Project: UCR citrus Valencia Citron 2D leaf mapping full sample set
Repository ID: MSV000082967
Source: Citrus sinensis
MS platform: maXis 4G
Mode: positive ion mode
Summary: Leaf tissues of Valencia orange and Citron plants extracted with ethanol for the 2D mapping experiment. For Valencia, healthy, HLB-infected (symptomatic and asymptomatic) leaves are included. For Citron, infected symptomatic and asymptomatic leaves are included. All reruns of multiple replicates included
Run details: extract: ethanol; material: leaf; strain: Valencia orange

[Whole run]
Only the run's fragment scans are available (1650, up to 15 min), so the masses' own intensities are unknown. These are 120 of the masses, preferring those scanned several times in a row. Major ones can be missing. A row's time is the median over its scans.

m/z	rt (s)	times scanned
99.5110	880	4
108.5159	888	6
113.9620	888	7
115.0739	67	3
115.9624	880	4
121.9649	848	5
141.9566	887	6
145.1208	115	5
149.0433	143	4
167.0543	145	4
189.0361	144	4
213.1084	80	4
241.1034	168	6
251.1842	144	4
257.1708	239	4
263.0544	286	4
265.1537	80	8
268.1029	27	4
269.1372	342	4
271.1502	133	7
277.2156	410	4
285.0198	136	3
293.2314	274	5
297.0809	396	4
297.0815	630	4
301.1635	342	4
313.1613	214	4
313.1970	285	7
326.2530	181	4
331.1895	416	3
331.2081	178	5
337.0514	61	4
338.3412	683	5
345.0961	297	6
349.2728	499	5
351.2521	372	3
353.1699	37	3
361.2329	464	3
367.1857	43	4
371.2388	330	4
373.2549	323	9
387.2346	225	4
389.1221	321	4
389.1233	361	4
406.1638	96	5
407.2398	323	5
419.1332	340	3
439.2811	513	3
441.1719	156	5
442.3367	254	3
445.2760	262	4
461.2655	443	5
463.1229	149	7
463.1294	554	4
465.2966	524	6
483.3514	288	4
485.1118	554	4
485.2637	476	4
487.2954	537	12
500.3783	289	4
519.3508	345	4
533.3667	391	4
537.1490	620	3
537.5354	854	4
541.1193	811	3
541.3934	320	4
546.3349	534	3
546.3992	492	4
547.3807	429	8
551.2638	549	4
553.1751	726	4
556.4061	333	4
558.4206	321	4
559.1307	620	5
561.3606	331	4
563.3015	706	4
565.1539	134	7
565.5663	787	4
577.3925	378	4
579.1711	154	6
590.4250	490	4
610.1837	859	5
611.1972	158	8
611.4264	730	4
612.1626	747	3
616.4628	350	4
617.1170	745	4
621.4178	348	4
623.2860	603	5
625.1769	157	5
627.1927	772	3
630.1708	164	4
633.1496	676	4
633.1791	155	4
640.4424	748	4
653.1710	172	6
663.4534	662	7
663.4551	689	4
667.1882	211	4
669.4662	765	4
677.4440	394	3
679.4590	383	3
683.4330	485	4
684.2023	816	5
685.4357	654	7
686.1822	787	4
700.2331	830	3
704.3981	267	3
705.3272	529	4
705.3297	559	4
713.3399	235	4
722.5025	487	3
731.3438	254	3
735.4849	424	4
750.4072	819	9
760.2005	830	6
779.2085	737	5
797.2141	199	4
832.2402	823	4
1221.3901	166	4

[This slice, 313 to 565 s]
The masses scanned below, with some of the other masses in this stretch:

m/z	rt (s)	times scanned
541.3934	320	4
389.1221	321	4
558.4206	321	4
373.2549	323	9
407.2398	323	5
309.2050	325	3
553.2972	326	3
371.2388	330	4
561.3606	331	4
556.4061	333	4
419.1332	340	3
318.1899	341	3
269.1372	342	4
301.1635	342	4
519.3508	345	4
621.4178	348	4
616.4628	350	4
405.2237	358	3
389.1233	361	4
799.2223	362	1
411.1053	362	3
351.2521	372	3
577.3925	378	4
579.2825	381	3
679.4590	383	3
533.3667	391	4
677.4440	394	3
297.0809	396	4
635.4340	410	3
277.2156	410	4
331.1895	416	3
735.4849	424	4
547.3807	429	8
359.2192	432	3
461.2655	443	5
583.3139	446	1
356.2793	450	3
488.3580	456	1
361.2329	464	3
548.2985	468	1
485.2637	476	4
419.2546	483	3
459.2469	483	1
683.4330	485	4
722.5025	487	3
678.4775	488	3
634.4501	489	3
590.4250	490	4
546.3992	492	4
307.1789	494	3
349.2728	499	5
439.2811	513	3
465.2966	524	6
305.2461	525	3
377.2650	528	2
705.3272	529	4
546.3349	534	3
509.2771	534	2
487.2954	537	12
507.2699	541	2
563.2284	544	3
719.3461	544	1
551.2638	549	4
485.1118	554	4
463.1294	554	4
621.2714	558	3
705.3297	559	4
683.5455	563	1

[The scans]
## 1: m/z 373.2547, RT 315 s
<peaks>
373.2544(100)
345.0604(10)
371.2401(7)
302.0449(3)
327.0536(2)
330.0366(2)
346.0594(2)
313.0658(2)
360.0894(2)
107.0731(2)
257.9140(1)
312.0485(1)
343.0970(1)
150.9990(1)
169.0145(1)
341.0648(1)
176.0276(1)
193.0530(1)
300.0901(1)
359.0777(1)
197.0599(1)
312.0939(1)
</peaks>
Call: Best ion formula, uncertain: C18H38NaO6+. Another ion of the same compound would help confirm this.

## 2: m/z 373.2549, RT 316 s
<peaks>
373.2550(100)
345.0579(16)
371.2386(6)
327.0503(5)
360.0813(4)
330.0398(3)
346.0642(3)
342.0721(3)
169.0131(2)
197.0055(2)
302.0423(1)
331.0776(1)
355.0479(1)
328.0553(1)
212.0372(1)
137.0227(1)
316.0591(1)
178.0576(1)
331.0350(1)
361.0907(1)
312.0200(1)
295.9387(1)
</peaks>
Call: Best ion formula, uncertain: C18H38NaO6+. Another ion of the same compound would help confirm this.

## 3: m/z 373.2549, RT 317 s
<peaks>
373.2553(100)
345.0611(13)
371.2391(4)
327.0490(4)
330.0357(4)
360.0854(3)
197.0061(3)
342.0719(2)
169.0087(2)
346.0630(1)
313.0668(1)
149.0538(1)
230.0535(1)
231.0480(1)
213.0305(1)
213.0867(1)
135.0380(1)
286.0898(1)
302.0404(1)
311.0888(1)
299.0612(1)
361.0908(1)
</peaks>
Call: Best ion formula, uncertain: C18H38NaO6+. Another ion of the same compound would help confirm this.

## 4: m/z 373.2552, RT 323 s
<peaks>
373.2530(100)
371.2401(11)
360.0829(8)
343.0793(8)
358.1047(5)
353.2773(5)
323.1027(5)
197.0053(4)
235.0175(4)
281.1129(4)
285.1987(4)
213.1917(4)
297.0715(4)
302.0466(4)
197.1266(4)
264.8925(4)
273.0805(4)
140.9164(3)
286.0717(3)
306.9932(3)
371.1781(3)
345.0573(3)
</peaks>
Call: Best ion formula, uncertain: C18H38NaO6+. Another ion of the same compound would help confirm this.

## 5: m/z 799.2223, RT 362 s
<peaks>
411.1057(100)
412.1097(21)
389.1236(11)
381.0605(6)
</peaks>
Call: Ion formula C40H40NaO16+; adduct and structure open. Class: Flavonoids.
Peaks:
389.1236: C20H21O8+
381.0605: C20H13O8+

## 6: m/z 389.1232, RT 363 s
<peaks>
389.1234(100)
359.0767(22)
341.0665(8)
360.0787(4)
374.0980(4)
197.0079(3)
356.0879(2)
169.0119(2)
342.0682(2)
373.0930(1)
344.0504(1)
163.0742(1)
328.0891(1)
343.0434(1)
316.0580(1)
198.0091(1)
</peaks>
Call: Level 2: 5-Demethylnobiletin | C20H20O8 | [M+H]+ | COc1ccc(-c2cc(=O)c3c(O)c(OC)c(OC)c(OC)c3o2)cc1OC. (Phenylpropanoids and polyketides / Flavonoids).
Peaks:
389.1234: precursor
374.0980: C19H18O8+•
359.0767: C18H15O8+ loss of C2H6
197.0079: C8H5O6+ loss of C12H16O2
169.0119: C7H5O5+
163.0742: C10H11O2+

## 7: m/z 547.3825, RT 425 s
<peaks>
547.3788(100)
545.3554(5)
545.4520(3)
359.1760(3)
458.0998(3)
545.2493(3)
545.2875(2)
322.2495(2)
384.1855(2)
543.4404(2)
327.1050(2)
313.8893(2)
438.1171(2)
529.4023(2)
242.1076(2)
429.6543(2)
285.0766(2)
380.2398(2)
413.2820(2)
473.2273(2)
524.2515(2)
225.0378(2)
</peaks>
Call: Best ion formula, uncertain: C27H56NaO9+. Another ion of the same compound would help confirm this.

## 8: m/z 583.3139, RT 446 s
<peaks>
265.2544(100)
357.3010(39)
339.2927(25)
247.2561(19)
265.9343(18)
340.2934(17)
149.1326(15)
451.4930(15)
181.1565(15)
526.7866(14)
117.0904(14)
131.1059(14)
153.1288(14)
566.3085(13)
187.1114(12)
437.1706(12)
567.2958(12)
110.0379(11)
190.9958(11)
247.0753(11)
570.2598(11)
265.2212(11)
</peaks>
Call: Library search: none. No formula scored well. By mass alone: 149.1326 C11H17+.

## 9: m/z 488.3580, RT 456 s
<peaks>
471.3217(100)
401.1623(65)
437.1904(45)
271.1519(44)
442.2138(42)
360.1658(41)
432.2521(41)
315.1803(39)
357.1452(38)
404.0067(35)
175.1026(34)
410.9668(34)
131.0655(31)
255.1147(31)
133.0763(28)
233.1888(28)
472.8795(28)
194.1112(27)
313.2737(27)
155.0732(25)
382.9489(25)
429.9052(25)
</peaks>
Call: Ion formula C26H50NO7+; adduct and structure open. This scan alone may not settle the call. Some main peaks are unassigned, so the spectrum may be mixed.

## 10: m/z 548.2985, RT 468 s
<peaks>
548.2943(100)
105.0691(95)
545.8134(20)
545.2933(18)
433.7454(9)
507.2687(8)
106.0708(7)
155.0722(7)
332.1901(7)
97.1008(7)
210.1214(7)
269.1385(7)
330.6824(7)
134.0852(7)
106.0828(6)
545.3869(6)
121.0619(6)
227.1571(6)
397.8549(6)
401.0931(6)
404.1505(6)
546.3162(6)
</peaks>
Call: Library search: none. No formula scored well. By mass alone: 105.0691 C8H9+, 97.1008 C7H13+.

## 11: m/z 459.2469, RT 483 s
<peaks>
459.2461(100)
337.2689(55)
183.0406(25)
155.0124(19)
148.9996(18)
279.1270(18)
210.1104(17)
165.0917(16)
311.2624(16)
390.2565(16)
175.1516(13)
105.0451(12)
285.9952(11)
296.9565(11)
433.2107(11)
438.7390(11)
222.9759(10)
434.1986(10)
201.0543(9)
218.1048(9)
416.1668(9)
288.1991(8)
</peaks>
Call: Ion formula C21H41NaO7P+; adduct and structure open. Another ion of the same compound would help confirm this.

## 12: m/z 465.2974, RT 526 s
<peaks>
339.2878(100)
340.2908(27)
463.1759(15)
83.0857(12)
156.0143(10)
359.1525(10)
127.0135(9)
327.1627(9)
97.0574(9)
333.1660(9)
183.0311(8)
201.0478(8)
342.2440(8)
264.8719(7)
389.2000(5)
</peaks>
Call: Best ion formula, uncertain: C23H46O7P+.
Peaks:
339.2878: C21H39O3+ loss of C2H7O4P
83.0857: C6H11+
Structure candidates for C23H45O7P [M+H]+, most likely first:
CCCCCCCCC=CCCCCCCCC(=O)OCC(O)COP(=O)(O)OCC 0.32
CCCCCCCCC=CCCCCCCCC(=O)OCC(O)COP(=O)(OC)OC 0.15
none of these 0.53

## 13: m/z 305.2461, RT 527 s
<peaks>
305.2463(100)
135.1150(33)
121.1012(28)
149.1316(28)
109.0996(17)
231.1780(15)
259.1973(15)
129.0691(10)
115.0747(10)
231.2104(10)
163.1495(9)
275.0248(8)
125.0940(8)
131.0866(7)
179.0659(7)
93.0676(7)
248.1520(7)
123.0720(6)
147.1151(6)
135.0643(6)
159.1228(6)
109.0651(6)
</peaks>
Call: Ion formula C20H33O2+; adduct and structure open.

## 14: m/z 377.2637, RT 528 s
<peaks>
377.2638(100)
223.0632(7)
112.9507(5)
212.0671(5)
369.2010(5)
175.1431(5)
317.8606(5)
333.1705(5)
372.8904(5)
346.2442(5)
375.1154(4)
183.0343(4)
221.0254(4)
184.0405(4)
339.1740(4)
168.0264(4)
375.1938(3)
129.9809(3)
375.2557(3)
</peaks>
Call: Best ion formula, uncertain: C21H38NaO4+. Another ion of the same compound would help confirm this.

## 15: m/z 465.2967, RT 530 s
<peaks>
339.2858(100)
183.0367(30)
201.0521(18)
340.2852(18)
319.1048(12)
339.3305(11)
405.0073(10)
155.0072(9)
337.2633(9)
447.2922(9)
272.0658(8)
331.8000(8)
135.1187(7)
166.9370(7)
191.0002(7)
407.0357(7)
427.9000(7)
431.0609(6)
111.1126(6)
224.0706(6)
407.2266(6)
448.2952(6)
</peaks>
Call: Ion C23H46O7P+, likely [M+H]+ of C23H45O7P; structure open.

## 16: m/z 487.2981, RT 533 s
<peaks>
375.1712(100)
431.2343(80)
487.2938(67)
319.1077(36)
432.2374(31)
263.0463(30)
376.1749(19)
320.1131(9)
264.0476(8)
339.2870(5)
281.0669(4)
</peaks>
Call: Tentatively CC(C)(C)c1cc2c(c(C(C)(C)C)c1)OP(=O)(O)Oc1c(cc(C(C)(C)C)cc1C(C)(C)C)C2 (C29H43O4P, [M+H]+).
Peaks:
487.2938: precursor
431.2343: C25H36O4P+ loss of C4H8
375.1712: C21H28O4P+ loss of C8H16
319.1077: C17H20O4P+ loss of C12H24
263.0463: C13H12O4P+
Structure candidates for C29H43O4P [M+H]+, most likely first:
CC(C)(C)c1cc2c(c(C(C)(C)C)c1)OP(=O)(O)Oc1c(cc(C(C)(C)C)cc1C(C)(C)C)C2 0.55
COP1(=O)Oc2c(cc(C(C)(C)C)cc2C(C)(C)C)-c2cc(C(C)(C)C)cc(C(C)(C)C)c2O1 0.03
CC(C)(C)c1cc(C(C)(C)C)c2cc1Cc1cc(c(C(C)(C)C)cc1C(C)(C)C)OP(=O)(O)O2 0.03
none of these 0.39

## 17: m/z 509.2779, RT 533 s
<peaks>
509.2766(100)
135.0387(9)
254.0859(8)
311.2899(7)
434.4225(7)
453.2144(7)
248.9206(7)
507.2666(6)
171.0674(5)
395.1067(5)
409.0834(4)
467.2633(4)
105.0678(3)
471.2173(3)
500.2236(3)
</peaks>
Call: Comes out with scan 16, and together they fit one molecule, C29H43O4P, as [M+H]+ there and [M+Na]+ here. The ion is then C29H43NaO4P+.

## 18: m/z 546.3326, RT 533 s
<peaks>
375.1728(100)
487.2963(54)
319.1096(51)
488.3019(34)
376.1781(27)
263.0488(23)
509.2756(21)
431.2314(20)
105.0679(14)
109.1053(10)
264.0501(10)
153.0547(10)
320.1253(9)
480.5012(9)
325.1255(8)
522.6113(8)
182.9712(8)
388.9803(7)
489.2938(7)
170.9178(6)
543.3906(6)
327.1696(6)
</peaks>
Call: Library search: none. Ranked ion formulas (unconfirmed): C31H49NO5P+, score 0.14. By mass alone: 153.0547 C8H9O3+.

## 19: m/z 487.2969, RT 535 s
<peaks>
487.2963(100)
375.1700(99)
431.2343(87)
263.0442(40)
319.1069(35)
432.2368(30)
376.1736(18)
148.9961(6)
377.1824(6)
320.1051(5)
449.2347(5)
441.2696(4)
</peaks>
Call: Ion C29H44O4P+, likely [M+H]+ of C29H43O4P; structure open. This scan alone may not settle the call.
Peaks:
487.2963: precursor
431.2343: C25H36O4P+ loss of C4H8
375.1700: C21H28O4P+ loss of C8H16
319.1069: C17H20O4P+ loss of C12H24
Structure candidates for C29H43O4P [M+H]+, most likely first:
CC(C)(C)c1cc2c(c(C(C)(C)C)c1)OP(=O)(O)Oc1c(cc(C(C)(C)C)cc1C(C)(C)C)C2 0.33
none of these 0.67

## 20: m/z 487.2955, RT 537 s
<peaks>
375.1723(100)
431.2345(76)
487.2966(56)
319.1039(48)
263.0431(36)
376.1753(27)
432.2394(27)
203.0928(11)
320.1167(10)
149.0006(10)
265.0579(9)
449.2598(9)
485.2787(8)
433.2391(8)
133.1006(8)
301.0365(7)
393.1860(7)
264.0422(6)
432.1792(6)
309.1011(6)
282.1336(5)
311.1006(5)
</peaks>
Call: Ion C29H44O4P+, likely [M+H]+ of C29H43O4P; structure open. This scan alone may not settle the call.
Peaks:
487.2966: precursor
431.2345: C25H36O4P+ loss of C4H8
375.1723: C21H28O4P+ loss of C8H16
320.1167: C17H21O4P+•
133.1006: C10H13+
Structure candidates for C29H43O4P [M+H]+, most likely first:
CC(C)(C)c1cc2c(c(C(C)(C)C)c1)OP(=O)(O)Oc1c(cc(C(C)(C)C)cc1C(C)(C)C)C2 0.33
none of these 0.67

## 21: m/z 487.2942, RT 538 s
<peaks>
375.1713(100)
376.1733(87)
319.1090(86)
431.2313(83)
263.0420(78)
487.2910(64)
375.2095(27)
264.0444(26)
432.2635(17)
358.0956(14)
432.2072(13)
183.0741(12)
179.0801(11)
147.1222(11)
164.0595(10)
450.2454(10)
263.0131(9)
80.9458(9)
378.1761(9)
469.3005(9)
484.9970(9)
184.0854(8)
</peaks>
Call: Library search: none. No formula scored well. Precursor loses C4H8 to 431.2313.

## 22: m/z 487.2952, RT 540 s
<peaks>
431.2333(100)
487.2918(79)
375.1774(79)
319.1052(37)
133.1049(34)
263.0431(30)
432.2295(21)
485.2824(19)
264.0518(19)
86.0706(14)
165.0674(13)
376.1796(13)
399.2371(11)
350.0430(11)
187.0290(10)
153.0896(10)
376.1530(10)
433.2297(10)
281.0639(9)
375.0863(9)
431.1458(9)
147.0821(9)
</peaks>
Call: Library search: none. No formula scored well. Precursor loses C4H8 to 431.2333. By mass alone: 86.0706 C3H8N3+.

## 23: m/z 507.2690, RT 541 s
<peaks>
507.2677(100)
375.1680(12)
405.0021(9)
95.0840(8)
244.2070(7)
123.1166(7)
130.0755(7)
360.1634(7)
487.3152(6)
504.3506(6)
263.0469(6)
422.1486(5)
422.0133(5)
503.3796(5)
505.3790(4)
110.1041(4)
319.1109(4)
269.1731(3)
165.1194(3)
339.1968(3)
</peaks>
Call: Best ion formula, uncertain: C29H40NaO6+. Another ion of the same compound would help confirm this.

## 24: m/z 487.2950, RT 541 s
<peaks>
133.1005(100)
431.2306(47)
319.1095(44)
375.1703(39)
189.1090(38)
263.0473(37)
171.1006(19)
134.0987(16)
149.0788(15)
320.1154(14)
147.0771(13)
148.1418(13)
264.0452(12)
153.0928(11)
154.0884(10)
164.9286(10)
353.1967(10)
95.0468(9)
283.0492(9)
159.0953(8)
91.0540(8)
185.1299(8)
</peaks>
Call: Best ion formula, uncertain: C29H44O4P+.

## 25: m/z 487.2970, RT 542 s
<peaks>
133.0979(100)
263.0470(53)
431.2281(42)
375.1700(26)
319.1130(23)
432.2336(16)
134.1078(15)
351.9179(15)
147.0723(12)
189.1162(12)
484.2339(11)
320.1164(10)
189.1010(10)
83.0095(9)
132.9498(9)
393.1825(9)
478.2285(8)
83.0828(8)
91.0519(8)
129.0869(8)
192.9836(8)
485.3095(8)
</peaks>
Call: Best ion formula, uncertain: C29H44O4P+.

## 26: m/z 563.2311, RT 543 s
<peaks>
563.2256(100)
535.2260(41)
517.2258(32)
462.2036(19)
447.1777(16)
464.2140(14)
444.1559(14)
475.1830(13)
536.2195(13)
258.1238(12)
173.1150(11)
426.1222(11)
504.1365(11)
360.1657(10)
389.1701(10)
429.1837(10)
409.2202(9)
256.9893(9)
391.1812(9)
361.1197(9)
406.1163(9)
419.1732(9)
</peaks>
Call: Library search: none. No formula scored well. Precursor loses HCN to 536.2195, CH2O2 to 517.2258.

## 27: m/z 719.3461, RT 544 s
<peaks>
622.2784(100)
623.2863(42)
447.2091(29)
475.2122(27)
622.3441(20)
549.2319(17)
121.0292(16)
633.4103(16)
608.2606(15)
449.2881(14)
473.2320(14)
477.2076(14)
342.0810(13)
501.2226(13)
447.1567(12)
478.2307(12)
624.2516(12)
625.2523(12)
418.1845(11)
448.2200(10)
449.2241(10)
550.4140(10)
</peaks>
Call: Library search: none. Ranked ion formulas (unconfirmed): C31H57N2NaO13P+, score 0.20.

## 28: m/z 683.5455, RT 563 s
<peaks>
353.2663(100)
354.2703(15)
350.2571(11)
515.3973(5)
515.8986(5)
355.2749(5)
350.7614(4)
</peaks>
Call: Ion formula C38H76NaO8+; adduct and structure open.

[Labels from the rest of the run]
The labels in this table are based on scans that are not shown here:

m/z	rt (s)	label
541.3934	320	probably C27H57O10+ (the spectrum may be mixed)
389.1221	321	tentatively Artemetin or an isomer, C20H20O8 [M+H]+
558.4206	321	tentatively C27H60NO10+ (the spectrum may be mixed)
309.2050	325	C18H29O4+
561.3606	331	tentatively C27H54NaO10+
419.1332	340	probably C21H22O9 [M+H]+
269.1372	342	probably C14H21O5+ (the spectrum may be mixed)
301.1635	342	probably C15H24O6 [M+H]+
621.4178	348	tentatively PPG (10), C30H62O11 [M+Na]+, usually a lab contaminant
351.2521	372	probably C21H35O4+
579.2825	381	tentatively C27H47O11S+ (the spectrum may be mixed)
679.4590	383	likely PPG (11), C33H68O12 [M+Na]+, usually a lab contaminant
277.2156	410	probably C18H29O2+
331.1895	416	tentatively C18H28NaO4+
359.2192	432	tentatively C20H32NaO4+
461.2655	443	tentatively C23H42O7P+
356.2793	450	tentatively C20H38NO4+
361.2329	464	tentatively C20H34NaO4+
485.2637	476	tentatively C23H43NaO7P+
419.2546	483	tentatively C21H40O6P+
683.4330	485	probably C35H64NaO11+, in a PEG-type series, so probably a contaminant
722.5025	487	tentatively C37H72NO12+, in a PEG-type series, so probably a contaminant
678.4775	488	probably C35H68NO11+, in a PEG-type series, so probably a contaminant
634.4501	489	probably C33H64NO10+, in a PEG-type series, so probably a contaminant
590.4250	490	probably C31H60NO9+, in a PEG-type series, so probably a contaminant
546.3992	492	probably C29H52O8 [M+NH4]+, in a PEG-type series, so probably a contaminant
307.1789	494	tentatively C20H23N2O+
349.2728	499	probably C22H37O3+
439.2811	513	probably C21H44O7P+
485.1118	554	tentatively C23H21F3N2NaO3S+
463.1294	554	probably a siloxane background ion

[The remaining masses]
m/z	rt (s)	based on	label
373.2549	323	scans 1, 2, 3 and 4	tentatively C18H38NaO6+
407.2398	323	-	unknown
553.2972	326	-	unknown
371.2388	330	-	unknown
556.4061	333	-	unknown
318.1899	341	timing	probably [M+NH4]+ of the molecule that gives 301.1635 (C15H24O6)
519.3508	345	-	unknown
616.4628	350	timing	probably [M+NH4]+ of the molecule that gives 621.4178 (tentatively PPG (10)), usually a lab contaminant
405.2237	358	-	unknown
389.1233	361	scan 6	putatively 5-Demethylnobiletin, C20H20O8 [M+H]+
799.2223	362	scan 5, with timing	probably [2M+Na]+ of the molecule that gives 389.1233 (putatively 5-Demethylnobiletin)
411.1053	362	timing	probably [M+Na]+ of the molecule that gives 389.1233 (putatively 5-Demethylnobiletin)
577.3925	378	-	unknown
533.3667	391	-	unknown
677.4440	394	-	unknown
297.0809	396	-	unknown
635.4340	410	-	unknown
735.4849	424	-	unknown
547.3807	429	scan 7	tentatively C27H56NaO9+
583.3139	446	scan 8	unknown
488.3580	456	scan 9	probably C26H50NO7+ (the spectrum may be mixed)
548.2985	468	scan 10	unknown
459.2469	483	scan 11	probably C21H41NaO7P+
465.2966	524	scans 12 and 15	probably C23H45O7P [M+H]+
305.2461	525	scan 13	probably C20H33O2+
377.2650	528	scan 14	tentatively C21H38NaO4+
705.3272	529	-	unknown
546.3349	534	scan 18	unknown
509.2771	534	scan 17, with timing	probably [M+Na]+ of the molecule that gives 487.2954 (C29H43O4P), usually a lab contaminant
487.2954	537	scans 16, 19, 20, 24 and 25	tentatively CC(C)(C)c1cc2c(c(C(C)(C)C)c1)OP(=O)(O)Oc1c(cc(C(C)(C)C)cc1C(C)(C)C)C2, C29H43O4P [M+H]+, usually a lab contaminant
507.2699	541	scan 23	tentatively C29H40NaO6+
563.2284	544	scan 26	unknown
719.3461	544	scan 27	unknown
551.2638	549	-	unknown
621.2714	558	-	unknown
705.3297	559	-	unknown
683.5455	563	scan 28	C38H76NaO8+

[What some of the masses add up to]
- At 342 s, 2 masses probably come from one molecule, C15H24O6: 301.1635 [M+H]+ and 318.1899 [M+NH4]+.
- At 348 s, 2 masses probably come from one molecule, tentatively PPG (10) (C30H62O11), usually a lab contaminant: 621.4178 [M+Na]+ and 616.4628 [M+NH4]+.
- At 361 s, 3 masses probably come from one molecule, putatively 5-Demethylnobiletin (C20H20O8): 389.1233 [M+H]+, 411.1053 [M+Na]+ and 799.2223 [2M+Na]+.
- At 537 s, 2 masses probably come from one molecule, tentatively CC(C)(C)c1cc2c(c(C(C)(C)C)c1)OP(=O)(O)Oc1c(cc(C(C)(C)C)cc1C(C)(C)C)C2 (C29H43O4P), usually a lab contaminant: 487.2954 [M+H]+ and 509.2771 [M+Na]+.